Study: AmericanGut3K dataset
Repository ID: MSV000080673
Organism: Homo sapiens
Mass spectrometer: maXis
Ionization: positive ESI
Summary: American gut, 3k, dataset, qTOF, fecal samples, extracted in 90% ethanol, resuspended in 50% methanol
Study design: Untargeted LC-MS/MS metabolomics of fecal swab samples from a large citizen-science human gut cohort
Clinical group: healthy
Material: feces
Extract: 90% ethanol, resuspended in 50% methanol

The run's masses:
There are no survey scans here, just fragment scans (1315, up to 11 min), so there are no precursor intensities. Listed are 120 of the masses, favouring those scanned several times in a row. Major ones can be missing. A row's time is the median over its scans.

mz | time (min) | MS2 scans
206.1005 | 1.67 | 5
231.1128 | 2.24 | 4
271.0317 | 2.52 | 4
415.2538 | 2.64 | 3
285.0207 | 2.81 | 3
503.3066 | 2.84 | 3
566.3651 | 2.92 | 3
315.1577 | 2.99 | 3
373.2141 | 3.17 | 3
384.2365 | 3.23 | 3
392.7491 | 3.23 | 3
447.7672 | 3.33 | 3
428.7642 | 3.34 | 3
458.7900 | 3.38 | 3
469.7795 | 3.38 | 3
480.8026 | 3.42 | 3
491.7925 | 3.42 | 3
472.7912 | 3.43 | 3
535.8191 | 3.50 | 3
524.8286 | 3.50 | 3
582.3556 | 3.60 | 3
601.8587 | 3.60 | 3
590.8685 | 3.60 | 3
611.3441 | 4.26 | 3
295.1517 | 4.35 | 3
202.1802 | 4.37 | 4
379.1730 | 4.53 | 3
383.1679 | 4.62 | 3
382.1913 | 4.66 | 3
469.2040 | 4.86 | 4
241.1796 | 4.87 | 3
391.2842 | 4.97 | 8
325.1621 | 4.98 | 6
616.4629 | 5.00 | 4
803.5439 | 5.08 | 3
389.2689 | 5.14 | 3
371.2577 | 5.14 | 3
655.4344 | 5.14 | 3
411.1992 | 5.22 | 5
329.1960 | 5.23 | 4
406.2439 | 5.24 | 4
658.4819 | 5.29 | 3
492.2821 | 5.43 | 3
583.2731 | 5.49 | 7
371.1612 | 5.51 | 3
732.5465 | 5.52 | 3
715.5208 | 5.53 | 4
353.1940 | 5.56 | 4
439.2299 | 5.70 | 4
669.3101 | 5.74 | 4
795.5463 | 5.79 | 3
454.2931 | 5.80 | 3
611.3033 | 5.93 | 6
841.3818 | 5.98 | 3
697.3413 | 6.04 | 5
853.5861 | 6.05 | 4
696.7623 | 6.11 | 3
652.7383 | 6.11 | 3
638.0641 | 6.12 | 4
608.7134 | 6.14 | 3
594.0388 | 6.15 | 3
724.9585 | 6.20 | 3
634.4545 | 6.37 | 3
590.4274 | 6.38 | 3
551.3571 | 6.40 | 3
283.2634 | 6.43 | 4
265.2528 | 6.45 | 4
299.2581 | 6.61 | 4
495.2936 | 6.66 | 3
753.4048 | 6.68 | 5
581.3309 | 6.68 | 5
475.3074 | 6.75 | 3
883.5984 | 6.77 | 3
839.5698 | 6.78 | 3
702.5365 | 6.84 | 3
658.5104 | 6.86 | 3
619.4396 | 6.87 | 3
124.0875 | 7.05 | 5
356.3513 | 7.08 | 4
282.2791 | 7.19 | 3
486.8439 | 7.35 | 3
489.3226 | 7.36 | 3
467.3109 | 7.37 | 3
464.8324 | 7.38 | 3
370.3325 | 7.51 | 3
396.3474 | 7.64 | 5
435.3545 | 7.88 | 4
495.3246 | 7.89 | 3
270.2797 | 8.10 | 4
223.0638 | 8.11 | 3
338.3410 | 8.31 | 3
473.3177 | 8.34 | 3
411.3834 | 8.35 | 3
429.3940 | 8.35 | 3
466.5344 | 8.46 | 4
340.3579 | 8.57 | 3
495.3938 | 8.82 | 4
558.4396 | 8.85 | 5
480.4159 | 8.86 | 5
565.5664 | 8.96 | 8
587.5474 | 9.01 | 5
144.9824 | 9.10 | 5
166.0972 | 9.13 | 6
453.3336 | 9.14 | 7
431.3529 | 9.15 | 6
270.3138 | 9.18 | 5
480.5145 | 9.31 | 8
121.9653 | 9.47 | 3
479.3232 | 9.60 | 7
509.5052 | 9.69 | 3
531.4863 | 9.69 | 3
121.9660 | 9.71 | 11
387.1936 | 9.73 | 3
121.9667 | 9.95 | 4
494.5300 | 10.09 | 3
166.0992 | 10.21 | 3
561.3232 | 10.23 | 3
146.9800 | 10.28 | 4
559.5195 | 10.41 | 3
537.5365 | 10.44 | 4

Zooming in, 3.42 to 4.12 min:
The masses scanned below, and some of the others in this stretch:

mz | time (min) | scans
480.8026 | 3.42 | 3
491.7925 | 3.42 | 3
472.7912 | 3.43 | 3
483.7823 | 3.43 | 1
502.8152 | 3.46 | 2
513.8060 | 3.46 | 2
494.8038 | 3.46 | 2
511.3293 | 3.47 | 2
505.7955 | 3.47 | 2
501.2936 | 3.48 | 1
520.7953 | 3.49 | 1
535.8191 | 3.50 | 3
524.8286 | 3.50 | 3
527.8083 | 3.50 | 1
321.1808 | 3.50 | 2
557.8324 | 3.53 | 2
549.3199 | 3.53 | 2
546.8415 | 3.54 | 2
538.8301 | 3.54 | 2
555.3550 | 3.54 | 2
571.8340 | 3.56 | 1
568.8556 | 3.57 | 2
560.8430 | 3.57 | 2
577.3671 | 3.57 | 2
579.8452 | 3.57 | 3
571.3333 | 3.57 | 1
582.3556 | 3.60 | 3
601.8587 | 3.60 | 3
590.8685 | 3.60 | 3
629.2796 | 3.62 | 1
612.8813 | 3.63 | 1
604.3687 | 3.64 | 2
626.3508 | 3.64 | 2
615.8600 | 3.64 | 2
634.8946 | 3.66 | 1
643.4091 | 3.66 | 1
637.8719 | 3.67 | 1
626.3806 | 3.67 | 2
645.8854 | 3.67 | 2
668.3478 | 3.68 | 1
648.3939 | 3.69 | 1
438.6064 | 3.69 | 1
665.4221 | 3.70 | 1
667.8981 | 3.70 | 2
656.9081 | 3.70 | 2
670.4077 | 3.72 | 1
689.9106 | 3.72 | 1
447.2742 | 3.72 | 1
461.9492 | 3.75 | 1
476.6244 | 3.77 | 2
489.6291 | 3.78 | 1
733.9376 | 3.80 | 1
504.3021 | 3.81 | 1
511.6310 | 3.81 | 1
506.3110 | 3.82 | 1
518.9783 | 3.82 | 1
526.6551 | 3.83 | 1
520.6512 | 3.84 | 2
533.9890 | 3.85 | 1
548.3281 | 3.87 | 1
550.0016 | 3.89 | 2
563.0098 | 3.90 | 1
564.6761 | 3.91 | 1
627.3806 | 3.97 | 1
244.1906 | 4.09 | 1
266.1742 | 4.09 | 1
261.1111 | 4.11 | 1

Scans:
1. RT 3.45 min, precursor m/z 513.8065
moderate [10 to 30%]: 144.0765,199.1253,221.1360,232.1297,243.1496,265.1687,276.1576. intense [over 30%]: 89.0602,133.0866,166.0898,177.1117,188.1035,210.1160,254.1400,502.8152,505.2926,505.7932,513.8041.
Fragments with one fitting formula: 144.0765 C5H10N3O2+, 133.0866 C6H13O3+, 89.0602 C4H9O2+.

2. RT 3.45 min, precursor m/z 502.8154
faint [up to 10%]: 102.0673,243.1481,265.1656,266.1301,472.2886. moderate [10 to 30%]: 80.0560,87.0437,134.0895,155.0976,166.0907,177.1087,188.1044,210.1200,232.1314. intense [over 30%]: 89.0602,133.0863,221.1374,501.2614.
Fragments with one fitting formula: 133.0863 C6H13O3+, 89.0602 C4H9O2+, 87.0437 C4H7O2+.

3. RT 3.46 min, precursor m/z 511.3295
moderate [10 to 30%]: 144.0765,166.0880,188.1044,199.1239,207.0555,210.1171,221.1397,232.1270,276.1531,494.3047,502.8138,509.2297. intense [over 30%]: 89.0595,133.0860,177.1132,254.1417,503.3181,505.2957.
Tentative composition C28H47O8+. This scan alone may not settle the call.

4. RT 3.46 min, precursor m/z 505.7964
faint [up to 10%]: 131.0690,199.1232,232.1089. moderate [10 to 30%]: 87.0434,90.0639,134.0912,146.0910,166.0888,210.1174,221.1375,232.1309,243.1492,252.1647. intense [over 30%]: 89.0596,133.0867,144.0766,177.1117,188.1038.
Fragments with one fitting formula: 144.0766 C5H10N3O2+, 133.0867 C6H13O3+, 89.0596 C4H9O2+, 87.0434 C4H7O2+.

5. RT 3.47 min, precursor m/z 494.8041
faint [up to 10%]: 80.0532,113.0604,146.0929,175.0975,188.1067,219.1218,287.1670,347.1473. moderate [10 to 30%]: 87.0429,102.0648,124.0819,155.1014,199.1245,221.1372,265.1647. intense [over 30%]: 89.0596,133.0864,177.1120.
Fragments with one fitting formula: 133.0864 C6H13O3+, 113.0604 C6H9O2+, 89.0596 C4H9O2+.

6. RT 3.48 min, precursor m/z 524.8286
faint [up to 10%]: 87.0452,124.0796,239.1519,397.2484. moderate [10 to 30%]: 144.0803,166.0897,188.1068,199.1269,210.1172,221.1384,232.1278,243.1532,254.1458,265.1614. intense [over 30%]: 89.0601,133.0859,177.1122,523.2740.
Fragments with one fitting formula: 144.0803 C10H10N+, 89.0601 C4H9O2+.

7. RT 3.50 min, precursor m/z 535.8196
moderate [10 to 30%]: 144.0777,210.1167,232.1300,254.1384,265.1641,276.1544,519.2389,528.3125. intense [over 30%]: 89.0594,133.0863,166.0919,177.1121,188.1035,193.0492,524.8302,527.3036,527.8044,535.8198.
Fragments with one fitting formula: 133.0863 C6H13O3+, 89.0594 C4H9O2+.

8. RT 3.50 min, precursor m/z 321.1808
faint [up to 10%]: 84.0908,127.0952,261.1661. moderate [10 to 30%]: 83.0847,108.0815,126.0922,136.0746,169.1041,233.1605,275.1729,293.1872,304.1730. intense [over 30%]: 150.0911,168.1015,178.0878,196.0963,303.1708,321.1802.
Ion C17H25N2O4+, likely [M+H]+ of C17H24N2O4; structure open. Confidence 0.90.
Peak assignments: 321.1802 precursor; 303.1708 C17H23N2O3+ loss of H2O; 293.1872 C16H25N2O3+ loss of CO; 196.0963 C10H14NO3+ loss of C7H11NO; 168.1015 C9H14NO2+ loss of C8H11NO2; 150.0911 C9H12NO+ loss of C8H13NO3; 126.0922 C7H12NO+ loss of C10H13NO3; 108.0815 C7H10N+; 83.0847 C6H11+

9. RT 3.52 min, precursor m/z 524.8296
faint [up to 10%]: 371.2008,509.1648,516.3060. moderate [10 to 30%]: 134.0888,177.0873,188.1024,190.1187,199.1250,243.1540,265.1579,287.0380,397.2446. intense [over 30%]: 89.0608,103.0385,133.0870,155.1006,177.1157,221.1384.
Fragments with one fitting formula: 133.0870 C6H13O3+, 103.0385 C4H7O3+.

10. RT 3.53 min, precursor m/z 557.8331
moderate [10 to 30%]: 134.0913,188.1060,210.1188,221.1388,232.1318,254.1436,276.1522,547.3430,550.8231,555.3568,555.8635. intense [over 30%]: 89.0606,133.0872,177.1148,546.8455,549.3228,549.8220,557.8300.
Fragments with one fitting formula: 89.0606 C4H9O2+.

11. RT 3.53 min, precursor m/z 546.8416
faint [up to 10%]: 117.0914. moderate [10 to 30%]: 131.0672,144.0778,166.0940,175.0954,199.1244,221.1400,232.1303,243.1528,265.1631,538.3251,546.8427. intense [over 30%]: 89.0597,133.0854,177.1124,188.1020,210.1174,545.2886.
Fragments with one fitting formula: 117.0914 C6H13O2+, 89.0597 C4H9O2+.

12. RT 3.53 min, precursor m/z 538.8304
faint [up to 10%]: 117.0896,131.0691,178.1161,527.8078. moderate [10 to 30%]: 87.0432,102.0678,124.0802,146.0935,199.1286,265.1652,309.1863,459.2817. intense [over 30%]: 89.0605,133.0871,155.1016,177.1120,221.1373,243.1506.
Fragments with one fitting formula: 89.0605 C4H9O2+, 87.0432 C4H7O2+.

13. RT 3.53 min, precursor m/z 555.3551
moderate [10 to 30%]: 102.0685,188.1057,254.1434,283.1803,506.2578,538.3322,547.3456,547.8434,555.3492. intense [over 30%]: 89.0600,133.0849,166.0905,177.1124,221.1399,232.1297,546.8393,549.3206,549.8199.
Tentative composition C30H51O9+. This scan alone may not settle the call.

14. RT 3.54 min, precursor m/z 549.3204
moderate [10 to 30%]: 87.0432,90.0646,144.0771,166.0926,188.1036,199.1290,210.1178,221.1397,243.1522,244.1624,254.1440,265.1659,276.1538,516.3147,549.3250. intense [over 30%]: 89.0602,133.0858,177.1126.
Fragments with one fitting formula: 89.0602 C4H9O2+, 87.0432 C4H7O2+.

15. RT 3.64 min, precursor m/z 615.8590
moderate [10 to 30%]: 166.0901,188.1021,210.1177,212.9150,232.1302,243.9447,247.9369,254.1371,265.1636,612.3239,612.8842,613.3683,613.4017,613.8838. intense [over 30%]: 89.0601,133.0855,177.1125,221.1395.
Fragments with one fitting formula: 89.0601 C4H9O2+.

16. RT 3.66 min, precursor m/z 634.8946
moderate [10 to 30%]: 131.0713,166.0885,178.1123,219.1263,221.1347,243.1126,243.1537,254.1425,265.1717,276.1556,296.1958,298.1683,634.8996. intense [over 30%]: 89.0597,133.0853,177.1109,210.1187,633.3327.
Fragments with one fitting formula: 131.0713 C6H11O3+, 89.0597 C4H9O2+.

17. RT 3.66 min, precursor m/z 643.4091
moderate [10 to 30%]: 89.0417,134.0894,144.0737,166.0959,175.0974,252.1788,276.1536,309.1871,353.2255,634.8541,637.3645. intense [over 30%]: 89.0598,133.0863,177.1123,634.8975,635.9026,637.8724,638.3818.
Fragments with one fitting formula: 133.0863 C6H13O3+, 89.0598 C4H9O2+.

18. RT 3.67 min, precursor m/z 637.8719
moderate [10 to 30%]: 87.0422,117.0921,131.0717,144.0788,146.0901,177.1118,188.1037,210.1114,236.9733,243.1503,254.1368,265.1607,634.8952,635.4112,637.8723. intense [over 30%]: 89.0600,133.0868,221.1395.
Fragments with one fitting formula: 133.0868 C6H13O3+, 89.0600 C4H9O2+.

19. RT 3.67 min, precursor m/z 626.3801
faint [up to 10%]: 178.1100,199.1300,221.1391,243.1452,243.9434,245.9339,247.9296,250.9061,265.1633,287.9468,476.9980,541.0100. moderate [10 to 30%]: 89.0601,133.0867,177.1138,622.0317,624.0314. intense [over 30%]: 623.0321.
Fragments with one fitting formula: 133.0867 C6H13O3+, 89.0601 C4H9O2+.

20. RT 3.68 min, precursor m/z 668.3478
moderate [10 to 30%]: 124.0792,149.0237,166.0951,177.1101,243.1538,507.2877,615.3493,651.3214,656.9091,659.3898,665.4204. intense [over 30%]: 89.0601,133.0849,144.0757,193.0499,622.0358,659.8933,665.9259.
Ion C30H54NO15+, likely [M+NH4]+ of C30H50O15; structure open.

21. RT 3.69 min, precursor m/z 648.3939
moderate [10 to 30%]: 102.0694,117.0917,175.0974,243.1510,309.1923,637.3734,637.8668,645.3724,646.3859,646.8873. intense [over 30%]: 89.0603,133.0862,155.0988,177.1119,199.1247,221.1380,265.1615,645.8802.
Tentative composition C32H58NO12+. This scan alone may not settle the call. Confidence 0.78.
Peak assignments: 309.1923 C14H29O7+; 221.1380 C10H21O5+; 177.1119 C8H17O4+; 175.0974 C8H15O4+; 133.0862 C6H13O3+; 117.0917 C6H13O2+; 89.0603 C4H9O2+

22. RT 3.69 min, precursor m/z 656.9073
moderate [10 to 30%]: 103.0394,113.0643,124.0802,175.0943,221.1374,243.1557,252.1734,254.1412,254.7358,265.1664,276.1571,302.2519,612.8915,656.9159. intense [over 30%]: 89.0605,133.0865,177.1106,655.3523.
Fragments with one fitting formula: 133.0865 C6H13O3+, 103.0394 C4H7O3+, 89.0605 C4H9O2+.

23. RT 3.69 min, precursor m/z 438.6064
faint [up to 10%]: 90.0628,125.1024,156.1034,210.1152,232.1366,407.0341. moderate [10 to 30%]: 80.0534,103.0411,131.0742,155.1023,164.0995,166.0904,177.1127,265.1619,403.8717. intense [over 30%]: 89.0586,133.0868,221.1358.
Fragments with one fitting formula: 133.0868 C6H13O3+.

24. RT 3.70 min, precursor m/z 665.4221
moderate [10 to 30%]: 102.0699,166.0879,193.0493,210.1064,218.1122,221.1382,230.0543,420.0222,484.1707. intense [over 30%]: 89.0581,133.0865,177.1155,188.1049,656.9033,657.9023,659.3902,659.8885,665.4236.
Tentative composition C32H66KO11+. This scan alone may not settle the call. Much of the strong signal is not assigned to this ion.

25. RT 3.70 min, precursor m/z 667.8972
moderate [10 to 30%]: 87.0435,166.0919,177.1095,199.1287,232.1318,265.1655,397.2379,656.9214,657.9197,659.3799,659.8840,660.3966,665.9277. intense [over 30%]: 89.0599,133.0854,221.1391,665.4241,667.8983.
Fragments with one fitting formula: 89.0599 C4H9O2+, 87.0435 C4H7O2+.

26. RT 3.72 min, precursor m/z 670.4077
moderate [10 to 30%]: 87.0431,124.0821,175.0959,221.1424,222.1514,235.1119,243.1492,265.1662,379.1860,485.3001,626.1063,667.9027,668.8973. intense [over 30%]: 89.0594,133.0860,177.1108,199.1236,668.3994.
Fragments with one fitting formula: 89.0594 C4H9O2+, 87.0431 C4H7O2+.

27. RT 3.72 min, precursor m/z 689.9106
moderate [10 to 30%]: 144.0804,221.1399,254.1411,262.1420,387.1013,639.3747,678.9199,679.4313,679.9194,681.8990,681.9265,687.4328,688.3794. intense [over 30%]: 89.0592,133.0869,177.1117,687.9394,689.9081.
Fragments with one fitting formula: 144.0804 C10H10N+, 133.0869 C6H13O3+, 89.0592 C4H9O2+.

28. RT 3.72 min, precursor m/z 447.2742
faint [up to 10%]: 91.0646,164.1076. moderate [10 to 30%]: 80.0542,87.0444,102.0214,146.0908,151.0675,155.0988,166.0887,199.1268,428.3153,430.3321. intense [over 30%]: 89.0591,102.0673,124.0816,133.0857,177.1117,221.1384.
Tentative composition C26H39O6+. This ion alone may not settle the call. Confidence 0.75.
Peak assignments: 87.0444 C4H7O2+

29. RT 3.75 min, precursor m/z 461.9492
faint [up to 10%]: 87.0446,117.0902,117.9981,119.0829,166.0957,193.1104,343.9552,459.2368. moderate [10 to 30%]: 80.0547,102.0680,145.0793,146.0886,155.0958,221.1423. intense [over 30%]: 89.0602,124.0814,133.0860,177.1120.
Fragments with one fitting formula: 89.0602 C4H9O2+, 87.0446 C4H7O2+.

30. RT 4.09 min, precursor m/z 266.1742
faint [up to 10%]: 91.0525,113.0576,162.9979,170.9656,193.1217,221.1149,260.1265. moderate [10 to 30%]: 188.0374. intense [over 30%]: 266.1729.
Tentative composition C13H25NNaO3+. This ion alone may not settle the call.

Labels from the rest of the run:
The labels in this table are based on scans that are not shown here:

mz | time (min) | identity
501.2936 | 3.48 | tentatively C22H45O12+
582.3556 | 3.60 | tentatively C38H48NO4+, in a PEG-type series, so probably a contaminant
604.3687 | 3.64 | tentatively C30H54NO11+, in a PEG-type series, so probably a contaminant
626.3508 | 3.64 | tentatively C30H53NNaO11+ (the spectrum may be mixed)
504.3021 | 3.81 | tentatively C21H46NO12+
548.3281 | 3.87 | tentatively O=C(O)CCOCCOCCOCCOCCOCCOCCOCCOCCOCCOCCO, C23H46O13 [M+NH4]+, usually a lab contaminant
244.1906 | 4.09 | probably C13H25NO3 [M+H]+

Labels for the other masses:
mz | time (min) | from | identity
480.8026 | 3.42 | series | likely a PEG-type polymer or detergent, one of a series with steps of C2H4O
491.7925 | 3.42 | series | likely a PEG-type polymer or detergent, one of a series with steps of C2H4O
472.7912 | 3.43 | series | likely a PEG-type polymer or detergent, one of a series with steps of C2H4O
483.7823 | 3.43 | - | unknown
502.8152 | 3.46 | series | likely a PEG-type polymer or detergent, one of a series with steps of C2H4O
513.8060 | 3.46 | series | likely a PEG-type polymer or detergent, one of a series with steps of C2H4O
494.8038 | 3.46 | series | likely a PEG-type polymer or detergent, one of a series with steps of C2H4O
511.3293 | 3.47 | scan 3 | tentatively C28H47O8+, in a PEG-type series, so probably a contaminant
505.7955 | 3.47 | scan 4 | unknown
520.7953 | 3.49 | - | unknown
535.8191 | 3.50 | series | likely a PEG-type polymer or detergent, one of a series with steps of C2H4O
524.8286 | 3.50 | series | likely a PEG-type polymer or detergent, one of a series with steps of C2H4O
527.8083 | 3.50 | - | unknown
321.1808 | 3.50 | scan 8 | probably C17H24N2O4 [M+H]+
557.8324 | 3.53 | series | likely a PEG-type polymer or detergent, one of a series with steps of C2H4O
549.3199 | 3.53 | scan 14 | unknown
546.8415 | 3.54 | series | likely a PEG-type polymer or detergent, one of a series with steps of C2H4O
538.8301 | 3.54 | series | likely a PEG-type polymer or detergent, one of a series with steps of C2H4O
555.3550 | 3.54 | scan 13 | tentatively C30H51O9+, in a PEG-type series, so probably a contaminant
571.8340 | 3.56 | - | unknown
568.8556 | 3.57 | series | likely a PEG-type polymer or detergent, one of a series with steps of C2H4O
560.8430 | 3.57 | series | likely a PEG-type polymer or detergent, one of a series with steps of C2H4O
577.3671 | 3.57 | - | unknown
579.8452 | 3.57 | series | likely a PEG-type polymer or detergent, one of a series with steps of C2H4O
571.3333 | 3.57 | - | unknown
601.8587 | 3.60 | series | likely a PEG-type polymer or detergent, one of a series with steps of C2H4O
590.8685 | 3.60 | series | likely a PEG-type polymer or detergent, one of a series with steps of C2H4O
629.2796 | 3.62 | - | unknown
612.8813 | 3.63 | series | likely a PEG-type polymer or detergent, one of a series with steps of C2H4O
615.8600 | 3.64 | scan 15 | unknown
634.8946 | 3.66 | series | likely a PEG-type polymer or detergent, one of a series with steps of C2H4O
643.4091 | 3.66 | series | likely a PEG-type polymer or detergent, one of a series with steps of C2H4O
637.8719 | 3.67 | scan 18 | unknown
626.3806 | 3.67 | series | likely a PEG-type polymer or detergent, one of a series with steps of C2H4O
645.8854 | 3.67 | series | likely a PEG-type polymer or detergent, one of a series with steps of C2H4O
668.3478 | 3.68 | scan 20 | probably C30H50O15 [M+NH4]+
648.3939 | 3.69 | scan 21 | tentatively C32H58NO12+, in a PEG-type series, so probably a contaminant
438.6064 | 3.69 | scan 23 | unknown
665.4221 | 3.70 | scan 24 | tentatively C32H66KO11+ (the spectrum may be mixed)
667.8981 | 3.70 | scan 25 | unknown
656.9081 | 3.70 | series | likely a PEG-type polymer or detergent, one of a series with steps of C2H4O
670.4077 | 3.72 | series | likely a PEG-type polymer or detergent, one of a series with steps of C2H4O
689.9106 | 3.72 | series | likely a PEG-type polymer or detergent, one of a series with steps of C2H4O
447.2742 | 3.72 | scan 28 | tentatively C26H39O6+
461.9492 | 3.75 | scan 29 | unknown
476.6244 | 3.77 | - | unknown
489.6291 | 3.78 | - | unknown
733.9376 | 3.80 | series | likely a PEG-type polymer or detergent, one of a series with steps of C2H4O
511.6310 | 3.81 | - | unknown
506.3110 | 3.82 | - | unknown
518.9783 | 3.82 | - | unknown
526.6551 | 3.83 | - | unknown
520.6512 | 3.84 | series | likely a PEG-type polymer or detergent, one of a series with steps of C2H4O
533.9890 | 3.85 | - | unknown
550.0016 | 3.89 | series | likely a PEG-type polymer or detergent, one of a series with steps of C2H4O
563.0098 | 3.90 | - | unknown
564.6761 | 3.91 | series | likely a PEG-type polymer or detergent, one of a series with steps of C2H4O
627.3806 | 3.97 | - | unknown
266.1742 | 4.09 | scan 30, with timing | probably [M+Na]+ of the molecule that gives 244.1906 (C13H25NO3)
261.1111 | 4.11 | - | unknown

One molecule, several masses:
- At 4.09 min, 2 masses probably come from one molecule, C13H25NO3: 244.1906 [M+H]+ and 266.1742 [M+Na]+.